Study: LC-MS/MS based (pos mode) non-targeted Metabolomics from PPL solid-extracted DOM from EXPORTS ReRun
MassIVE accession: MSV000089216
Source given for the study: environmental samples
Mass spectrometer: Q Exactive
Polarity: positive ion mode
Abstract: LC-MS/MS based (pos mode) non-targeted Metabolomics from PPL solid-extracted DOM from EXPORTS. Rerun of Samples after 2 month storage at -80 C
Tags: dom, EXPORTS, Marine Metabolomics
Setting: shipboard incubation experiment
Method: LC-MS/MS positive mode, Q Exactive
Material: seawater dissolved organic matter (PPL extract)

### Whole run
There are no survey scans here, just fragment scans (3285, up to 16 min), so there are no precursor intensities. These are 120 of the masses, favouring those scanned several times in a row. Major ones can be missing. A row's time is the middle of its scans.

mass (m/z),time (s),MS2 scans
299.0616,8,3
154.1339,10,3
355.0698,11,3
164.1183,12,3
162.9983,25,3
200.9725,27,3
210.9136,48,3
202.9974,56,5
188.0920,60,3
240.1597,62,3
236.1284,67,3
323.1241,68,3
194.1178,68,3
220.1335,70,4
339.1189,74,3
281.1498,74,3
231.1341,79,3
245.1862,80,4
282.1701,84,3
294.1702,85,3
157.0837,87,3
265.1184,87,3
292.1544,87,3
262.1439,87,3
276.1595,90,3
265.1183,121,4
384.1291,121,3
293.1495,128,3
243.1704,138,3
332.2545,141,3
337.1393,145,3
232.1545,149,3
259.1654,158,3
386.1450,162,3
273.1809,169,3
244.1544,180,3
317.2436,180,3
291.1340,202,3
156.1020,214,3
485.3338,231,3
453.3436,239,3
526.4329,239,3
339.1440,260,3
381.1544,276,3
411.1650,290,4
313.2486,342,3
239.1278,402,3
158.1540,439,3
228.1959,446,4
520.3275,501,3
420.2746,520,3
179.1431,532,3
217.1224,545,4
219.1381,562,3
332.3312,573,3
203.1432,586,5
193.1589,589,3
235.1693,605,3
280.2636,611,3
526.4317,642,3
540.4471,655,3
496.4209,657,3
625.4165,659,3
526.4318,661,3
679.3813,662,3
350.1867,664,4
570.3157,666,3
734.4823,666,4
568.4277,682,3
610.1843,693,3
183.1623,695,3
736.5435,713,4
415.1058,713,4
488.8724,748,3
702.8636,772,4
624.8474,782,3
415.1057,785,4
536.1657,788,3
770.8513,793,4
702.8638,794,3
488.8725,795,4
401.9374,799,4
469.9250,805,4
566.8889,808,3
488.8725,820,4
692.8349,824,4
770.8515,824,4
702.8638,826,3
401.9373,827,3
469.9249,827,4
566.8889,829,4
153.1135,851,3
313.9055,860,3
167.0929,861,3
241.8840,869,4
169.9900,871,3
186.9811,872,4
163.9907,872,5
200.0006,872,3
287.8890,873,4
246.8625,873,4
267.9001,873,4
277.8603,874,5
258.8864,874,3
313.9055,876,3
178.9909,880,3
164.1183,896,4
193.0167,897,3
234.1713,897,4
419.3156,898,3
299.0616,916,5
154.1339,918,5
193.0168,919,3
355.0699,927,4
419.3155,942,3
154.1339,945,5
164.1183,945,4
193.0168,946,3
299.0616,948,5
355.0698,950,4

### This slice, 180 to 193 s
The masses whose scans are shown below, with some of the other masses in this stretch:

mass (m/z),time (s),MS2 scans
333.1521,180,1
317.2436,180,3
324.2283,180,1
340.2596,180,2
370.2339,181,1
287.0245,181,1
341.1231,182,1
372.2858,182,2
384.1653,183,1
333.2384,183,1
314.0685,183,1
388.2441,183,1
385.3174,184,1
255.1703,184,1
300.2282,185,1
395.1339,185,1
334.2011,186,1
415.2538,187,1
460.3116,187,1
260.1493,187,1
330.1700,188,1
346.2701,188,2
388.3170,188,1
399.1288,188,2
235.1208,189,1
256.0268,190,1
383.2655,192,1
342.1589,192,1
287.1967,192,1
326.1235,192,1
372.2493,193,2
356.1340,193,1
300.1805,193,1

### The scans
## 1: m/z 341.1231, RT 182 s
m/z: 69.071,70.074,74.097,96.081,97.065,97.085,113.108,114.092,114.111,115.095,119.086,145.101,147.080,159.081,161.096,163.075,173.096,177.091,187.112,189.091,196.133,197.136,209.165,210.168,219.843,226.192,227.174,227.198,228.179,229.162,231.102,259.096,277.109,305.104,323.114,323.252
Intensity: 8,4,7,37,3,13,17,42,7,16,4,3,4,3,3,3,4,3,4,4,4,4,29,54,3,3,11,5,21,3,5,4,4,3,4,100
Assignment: Best ion formula, uncertain: C16H21O8+. This scan alone may not settle the call. Some main peaks are unassigned, so the spectrum may be mixed.

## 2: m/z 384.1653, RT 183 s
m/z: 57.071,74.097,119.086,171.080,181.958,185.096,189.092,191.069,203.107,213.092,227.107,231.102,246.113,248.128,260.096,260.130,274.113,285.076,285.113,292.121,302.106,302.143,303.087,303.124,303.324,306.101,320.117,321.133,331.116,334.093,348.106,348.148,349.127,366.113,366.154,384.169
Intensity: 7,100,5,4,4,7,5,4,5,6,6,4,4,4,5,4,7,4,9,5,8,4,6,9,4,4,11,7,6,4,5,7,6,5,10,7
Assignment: Ion formula C18H26NO8+; adduct and structure open. This scan alone may not settle the call.
Peak assignments: m/z 384.169 C18H26NO8+ precursor; m/z 303.124 C17H19O5+; m/z 303.087 C16H15O6+; m/z 285.113 C17H17O4+; m/z 285.076 C16H13O5+; m/z 246.113 C14H16NO3+ (C4H10O5 lost); m/z 227.107 C15H15O2+; m/z 203.107 C13H15O2+ (C5H11NO6 lost); m/z 189.092 C12H13O2+ (C6H13NO6 lost); m/z 185.096 C13H13O+ (C5H13NO7 lost); m/z 171.080 C12H11O+; m/z 119.086 C9H11+; m/z 57.071 C4H9+

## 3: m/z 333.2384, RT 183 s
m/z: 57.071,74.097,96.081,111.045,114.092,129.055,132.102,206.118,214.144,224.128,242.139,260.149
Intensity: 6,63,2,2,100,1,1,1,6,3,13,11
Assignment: Likely formula C16H29NO5 ([M+NH4]+, ion C16H33N2O5+). Class: Fatty Acyls.
Peak assignments: m/z 260.149 C12H22NO5+ (C4H11N lost); m/z 214.144 C11H20NO3+ (C5H13NO2 lost); m/z 114.092 C6H12NO+; m/z 74.097 C4H12N+; m/z 57.071 C4H9+

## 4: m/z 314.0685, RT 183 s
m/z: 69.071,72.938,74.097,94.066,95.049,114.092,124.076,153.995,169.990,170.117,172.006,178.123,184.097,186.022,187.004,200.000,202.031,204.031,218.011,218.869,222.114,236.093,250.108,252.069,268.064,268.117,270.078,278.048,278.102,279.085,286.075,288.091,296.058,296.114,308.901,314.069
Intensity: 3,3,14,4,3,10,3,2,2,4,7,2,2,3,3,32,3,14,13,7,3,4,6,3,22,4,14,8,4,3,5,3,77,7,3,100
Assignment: Likely iron adduct ion: FeC13H19N2O2Na+.

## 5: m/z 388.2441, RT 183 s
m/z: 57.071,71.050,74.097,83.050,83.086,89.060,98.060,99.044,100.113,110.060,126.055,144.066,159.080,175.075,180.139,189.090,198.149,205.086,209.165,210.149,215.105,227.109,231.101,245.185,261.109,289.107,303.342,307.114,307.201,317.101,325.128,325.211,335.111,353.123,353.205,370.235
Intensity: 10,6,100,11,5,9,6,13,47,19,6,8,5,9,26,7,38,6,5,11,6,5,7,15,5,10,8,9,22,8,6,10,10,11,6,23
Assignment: Ion formula C18H34N3O6+; adduct and structure open.
Peak assignments: m/z 370.235 C18H32N3O5+ (H2O lost); m/z 261.109 C10H17N2O6+ (C8H17N lost); m/z 210.149 C12H20NO2+ (C6H14N2O4 lost); m/z 209.165 C12H21N2O+ (C6H13NO5 lost); m/z 205.086 C12H13O3+; m/z 198.149 C11H20NO2+ (C7H14N2O4 lost); m/z 180.139 C11H18NO+; m/z 175.075 C11H11O2+; m/z 144.066 C6H10NO3+; m/z 126.055 C6H8NO2+; m/z 110.060 C6H8NO+; m/z 100.113 C6H14N+; m/z 99.044 C5H7O2+; m/z 98.060 C5H8NO+; m/z 89.060 C4H9O2+; m/z 83.086 C6H11+; m/z 83.050 C5H7O+; m/z 74.097 C4H12N+; m/z 71.050 C4H7O+; m/z 57.071 C4H9+

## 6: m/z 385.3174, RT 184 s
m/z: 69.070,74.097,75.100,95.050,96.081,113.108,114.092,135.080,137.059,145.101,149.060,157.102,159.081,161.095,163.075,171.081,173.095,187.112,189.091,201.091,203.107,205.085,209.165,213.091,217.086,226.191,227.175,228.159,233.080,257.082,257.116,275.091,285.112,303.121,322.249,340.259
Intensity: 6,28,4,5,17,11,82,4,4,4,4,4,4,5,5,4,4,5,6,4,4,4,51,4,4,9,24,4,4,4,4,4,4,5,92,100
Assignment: Mass differences fit C2H7N to 340.259. By mass alone: 114.092 C6H12NO+, 113.108 C6H13N2+, 96.081 C6H10N+, 74.097 C4H12N+, 69.070 C5H9+.

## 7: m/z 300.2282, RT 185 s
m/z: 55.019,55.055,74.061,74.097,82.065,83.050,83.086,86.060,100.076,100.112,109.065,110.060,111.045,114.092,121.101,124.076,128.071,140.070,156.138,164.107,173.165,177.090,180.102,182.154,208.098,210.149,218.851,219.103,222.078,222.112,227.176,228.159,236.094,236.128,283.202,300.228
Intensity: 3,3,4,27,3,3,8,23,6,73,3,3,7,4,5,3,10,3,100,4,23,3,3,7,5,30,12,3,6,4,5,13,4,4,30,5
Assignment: Likely formula C15H29N3O3 ([M+H]+, ion C15H30N3O3+).
Peak assignments: m/z 300.228 C15H30N3O3+ precursor; m/z 283.202 C15H27N2O3+ (NH3 lost); m/z 228.159 C12H22NO3+ (C3H8N2 lost); m/z 227.176 C12H23N2O2+ (C3H7NO lost); m/z 210.149 C12H20NO2+ (C3H10N2O lost); m/z 182.154 C11H20NO+ (C4H10N2O2 lost); m/z 173.165 C9H21N2O+ (C6H9NO2 lost); m/z 164.107 C10H14NO+; m/z 156.138 C9H18NO+ (C6H12N2O2 lost); m/z 128.071 C6H10NO2+ (C9H20N2O lost); m/z 121.101 C9H13+ (C6H17N3O3 lost); m/z 114.092 C6H12NO+ (C9H18N2O2 lost); m/z 111.045 C6H7O2+ (C9H23N3O lost); m/z 100.112 C6H14N+; m/z 100.076 C5H10NO+; m/z 86.060 C4H8NO+; m/z 83.086 C6H11+; m/z 74.097 C4H12N+; m/z 74.061 C3H8NO+

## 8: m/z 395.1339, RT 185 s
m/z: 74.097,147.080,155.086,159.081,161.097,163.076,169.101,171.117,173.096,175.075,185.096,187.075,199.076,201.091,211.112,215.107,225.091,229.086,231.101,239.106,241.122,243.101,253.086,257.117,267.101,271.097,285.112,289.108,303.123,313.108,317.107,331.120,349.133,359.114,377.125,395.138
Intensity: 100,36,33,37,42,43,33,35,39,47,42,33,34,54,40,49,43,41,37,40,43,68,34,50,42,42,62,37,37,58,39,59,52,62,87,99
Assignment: Likely formula C19H22O9 ([M+H]+, ion C19H23O9+).
Peak assignments: m/z 395.138 C19H23O9+ precursor; m/z 377.125 C19H21O8+ (H2O lost); m/z 359.114 C19H19O7+ (2 H2O lost); m/z 313.108 C18H17O5+; m/z 303.123 C17H19O5+ (C2H4O4 lost); m/z 289.108 C16H17O5+ (C3H6O4 lost); m/z 285.112 C17H17O4+ (C2H6O5 lost); m/z 271.097 C16H15O4+ (C3H8O5 lost); m/z 257.117 C16H17O3+ (C3H6O6 lost); m/z 253.086 C16H13O3+; m/z 241.122 C16H17O2+ (C3H6O7 lost); m/z 229.086 C14H13O3+ (C5H10O6 lost); m/z 225.091 C15H13O2+ (C4H10O7 lost); m/z 215.107 C14H15O2+ (C5H8O7 lost); m/z 211.112 C15H15O+ (C4H8O8 lost); m/z 201.091 C13H13O2+ (C6H10O7 lost); m/z 199.076 C13H11O2+ (C6H12O7 lost); m/z 187.075 C12H11O2+; m/z 185.096 C13H13O+; m/z 175.075 C11H11O2+; m/z 171.117 C13H15+; m/z 169.101 C13H13+; m/z 163.076 C10H11O2+; m/z 161.097 C11H13O+; m/z 159.081 C11H11O+; m/z 155.086 C12H11+; m/z 147.080 C10H11O+

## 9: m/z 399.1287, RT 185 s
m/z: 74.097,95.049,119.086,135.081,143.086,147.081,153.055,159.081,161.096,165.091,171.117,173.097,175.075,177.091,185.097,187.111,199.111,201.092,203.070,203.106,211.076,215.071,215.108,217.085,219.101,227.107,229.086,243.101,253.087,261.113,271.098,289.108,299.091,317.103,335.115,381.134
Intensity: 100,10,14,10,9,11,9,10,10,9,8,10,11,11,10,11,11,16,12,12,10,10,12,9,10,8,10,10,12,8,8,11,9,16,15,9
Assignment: Best ion formula, uncertain: C18H23O10+. This scan alone may not settle the call.
Peak assignments: m/z 317.103 C17H17O6+; m/z 289.108 C16H17O5+ (C2H6O5 lost); m/z 271.098 C16H15O4+; m/z 261.113 C15H17O4+ (C3H6O6 lost); m/z 253.087 C16H13O3+; m/z 229.086 C14H13O3+ (C4H10O7 lost); m/z 227.107 C15H15O2+ (C3H8O8 lost); m/z 215.108 C14H15O2+ (C4H8O8 lost); m/z 215.071 C13H11O3+ (C5H12O7 lost); m/z 211.076 C14H11O2+; m/z 203.070 C12H11O3+ (C6H12O7 lost); m/z 201.092 C13H13O2+ (C5H10O8 lost); m/z 199.111 C14H15O+; m/z 187.111 C13H15O+; m/z 185.097 C13H13O+; m/z 177.091 C11H13O2+; m/z 175.075 C11H11O2+; m/z 173.097 C12H13O+; m/z 171.117 C13H15+; m/z 165.091 C10H13O2+; m/z 161.096 C11H13O+; m/z 159.081 C11H11O+; m/z 153.055 C8H9O3+; m/z 147.081 C10H11O+; m/z 143.086 C11H11+; m/z 135.081 C9H11O+; m/z 119.086 C9H11+; m/z 95.049 C6H7O+

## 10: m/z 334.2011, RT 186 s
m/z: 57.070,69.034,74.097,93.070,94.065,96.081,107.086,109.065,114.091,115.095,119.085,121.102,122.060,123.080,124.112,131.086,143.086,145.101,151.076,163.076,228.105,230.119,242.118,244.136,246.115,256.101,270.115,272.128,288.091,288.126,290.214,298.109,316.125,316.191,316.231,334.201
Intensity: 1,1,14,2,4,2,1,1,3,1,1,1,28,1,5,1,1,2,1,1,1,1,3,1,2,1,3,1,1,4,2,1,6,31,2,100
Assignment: Likely formula C19H27NO4 ([M+H]+, ion C19H28NO4+).
Peak assignments: m/z 334.201 C19H28NO4+ precursor; m/z 316.191 C19H26NO3+ (H2O lost); m/z 151.076 C9H11O2+ (C10H17NO2 lost); m/z 145.101 C11H13+ (C8H15NO4 lost); m/z 143.086 C11H11+ (C8H17NO4 lost); m/z 131.086 C10H11+; m/z 124.112 C8H14N+; m/z 123.080 C8H11O+; m/z 122.060 C7H8NO+; m/z 119.085 C9H11+; m/z 114.091 C6H12NO+; m/z 109.065 C7H9O+; m/z 107.086 C8H11+; m/z 96.081 C6H10N+; m/z 94.065 C6H8N+; m/z 93.070 C7H9+; m/z 74.097 C4H12N+

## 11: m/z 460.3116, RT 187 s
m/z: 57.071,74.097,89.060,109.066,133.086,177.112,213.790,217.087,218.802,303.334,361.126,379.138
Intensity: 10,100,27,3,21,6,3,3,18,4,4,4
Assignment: Best ion formula, uncertain: C20H46NO10+.
Peak assignments: m/z 177.112 C8H17O4+; m/z 133.086 C6H13O3+; m/z 89.060 C4H9O2+; m/z 57.071 C4H9+

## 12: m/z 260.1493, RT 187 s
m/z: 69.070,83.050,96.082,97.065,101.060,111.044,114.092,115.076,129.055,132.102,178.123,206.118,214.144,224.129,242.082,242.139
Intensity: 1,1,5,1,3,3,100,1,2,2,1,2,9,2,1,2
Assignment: Level 3: related to the [M+H]+ ion of a known compound, CCCCC(=O)NCCCCCC(=O)O, with +CO2 (+43.9898 Da). That gives C12H21NO5 ([M+H]+). Reads as a carboxyl group added. The formula is firmer than the structure.
Peak assignments: m/z 132.102 C6H14NO2+ (C6H8O3 lost); m/z 129.055 C6H9O3+ (C6H13NO2 lost); m/z 114.092 C6H12NO+ (C6H10O4 lost); m/z 111.044 C6H7O2+ (C6H15NO3 lost); m/z 101.060 C5H9O2+ (C7H13NO3 lost); m/z 97.065 C6H9O+ (C6H13NO4 lost); m/z 96.082 C6H10N+ (C6H12O5 lost); m/z 69.070 C5H9+ (C7H13NO5 lost)

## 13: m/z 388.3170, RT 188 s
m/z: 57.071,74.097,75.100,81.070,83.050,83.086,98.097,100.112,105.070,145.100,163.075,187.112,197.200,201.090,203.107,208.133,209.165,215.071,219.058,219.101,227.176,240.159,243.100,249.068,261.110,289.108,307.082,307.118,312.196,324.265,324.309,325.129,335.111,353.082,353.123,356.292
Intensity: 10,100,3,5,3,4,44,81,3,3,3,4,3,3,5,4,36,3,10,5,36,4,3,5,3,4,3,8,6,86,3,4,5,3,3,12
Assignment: Best ion formula, uncertain: C20H42N3O4+.
Peak assignments: m/z 356.292 C19H38N3O3+ (CH4O lost); m/z 324.265 C18H34N3O2+; m/z 227.176 C12H23N2O2+ (C8H19NO2 lost); m/z 209.165 C12H21N2O+; m/z 208.133 C12H18NO2+; m/z 203.107 C13H15O2+; m/z 100.112 C6H14N+; m/z 98.097 C6H12N+; m/z 81.070 C6H9+; m/z 74.097 C4H12N+; m/z 57.071 C4H9+

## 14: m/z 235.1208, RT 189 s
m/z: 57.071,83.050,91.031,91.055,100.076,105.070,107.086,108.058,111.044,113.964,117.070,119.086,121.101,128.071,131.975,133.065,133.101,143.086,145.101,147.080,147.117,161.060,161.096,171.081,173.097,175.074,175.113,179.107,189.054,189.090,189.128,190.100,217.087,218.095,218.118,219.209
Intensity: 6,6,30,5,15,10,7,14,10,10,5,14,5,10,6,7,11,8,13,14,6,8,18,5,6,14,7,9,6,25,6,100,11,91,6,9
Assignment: Best ion formula, uncertain: C10H20ClN2O2+. Another ion of the same compound would help confirm this.
Peak assignments: m/z 218.095 C10H17ClNO2+ (NH3 lost); m/z 190.100 C9H17ClNO+ (CH3NO lost); m/z 133.101 C10H13+; m/z 128.071 C6H10NO2+ (C4H10ClN lost); m/z 121.101 C9H13+; m/z 119.086 C9H11+; m/z 117.070 C9H9+; m/z 111.044 C6H7O2+; m/z 108.058 C4H11ClN+ (C6H9NO2 lost); m/z 107.086 C8H11+; m/z 105.070 C8H9+; m/z 100.076 C5H10NO+ (C5H10ClNO lost); m/z 91.055 C7H7+; m/z 91.031 C4H8Cl+ (C6H12N2O2 lost); m/z 83.050 C5H7O+ (C5H13ClN2O lost); m/z 57.071 C4H9+ (C6H11ClN2O2 lost)

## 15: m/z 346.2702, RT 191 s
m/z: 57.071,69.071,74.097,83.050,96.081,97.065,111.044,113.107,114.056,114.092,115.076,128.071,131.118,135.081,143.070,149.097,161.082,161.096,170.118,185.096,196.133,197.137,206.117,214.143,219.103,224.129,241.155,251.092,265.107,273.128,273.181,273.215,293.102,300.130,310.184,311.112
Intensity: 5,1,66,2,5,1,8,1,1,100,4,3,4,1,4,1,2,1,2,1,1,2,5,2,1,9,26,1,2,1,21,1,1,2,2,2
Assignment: Formula candidates: C17H36N3O4+ 0.60. Under C17H36N3O4+: fragment formulas: 273.181 C13H25N2O4+, 131.118 C6H15N2O+, 114.092 C6H12NO+, 111.044 C6H7O2+, 96.081 C6H10N+, 74.097 C4H12N+, 57.071 C4H9+.

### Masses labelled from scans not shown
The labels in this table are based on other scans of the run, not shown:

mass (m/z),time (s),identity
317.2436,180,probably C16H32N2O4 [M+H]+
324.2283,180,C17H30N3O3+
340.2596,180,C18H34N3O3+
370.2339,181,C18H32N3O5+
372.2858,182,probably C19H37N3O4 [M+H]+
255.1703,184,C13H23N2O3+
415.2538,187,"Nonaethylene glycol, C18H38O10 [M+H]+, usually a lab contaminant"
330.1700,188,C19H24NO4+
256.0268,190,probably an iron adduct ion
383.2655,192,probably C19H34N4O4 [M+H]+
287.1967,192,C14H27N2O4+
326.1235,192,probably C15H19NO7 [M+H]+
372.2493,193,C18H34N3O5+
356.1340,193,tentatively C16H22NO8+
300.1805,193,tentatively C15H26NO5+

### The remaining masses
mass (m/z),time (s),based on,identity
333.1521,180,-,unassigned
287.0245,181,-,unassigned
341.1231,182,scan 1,tentatively C16H21O8+ (the spectrum may be mixed)
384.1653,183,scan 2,probably C18H26NO8+
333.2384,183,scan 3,probably C16H29NO5 [M+NH4]+
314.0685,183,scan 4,probably an iron adduct ion
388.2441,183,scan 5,C18H34N3O6+
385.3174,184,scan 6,unassigned
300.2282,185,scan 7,probably C15H29N3O3 [M+H]+
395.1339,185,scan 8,probably C19H22O9 [M+H]+
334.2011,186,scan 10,probably C19H27NO4 [M+H]+
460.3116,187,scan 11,"tentatively C20H46NO10+, in a PEG-type series, so probably a contaminant"
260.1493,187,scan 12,probably C12H21NO5 [M+H]+
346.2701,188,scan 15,unassigned
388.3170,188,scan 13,tentatively C20H42N3O4+
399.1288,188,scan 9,tentatively C18H23O10+
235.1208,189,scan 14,tentatively C10H20ClN2O2+
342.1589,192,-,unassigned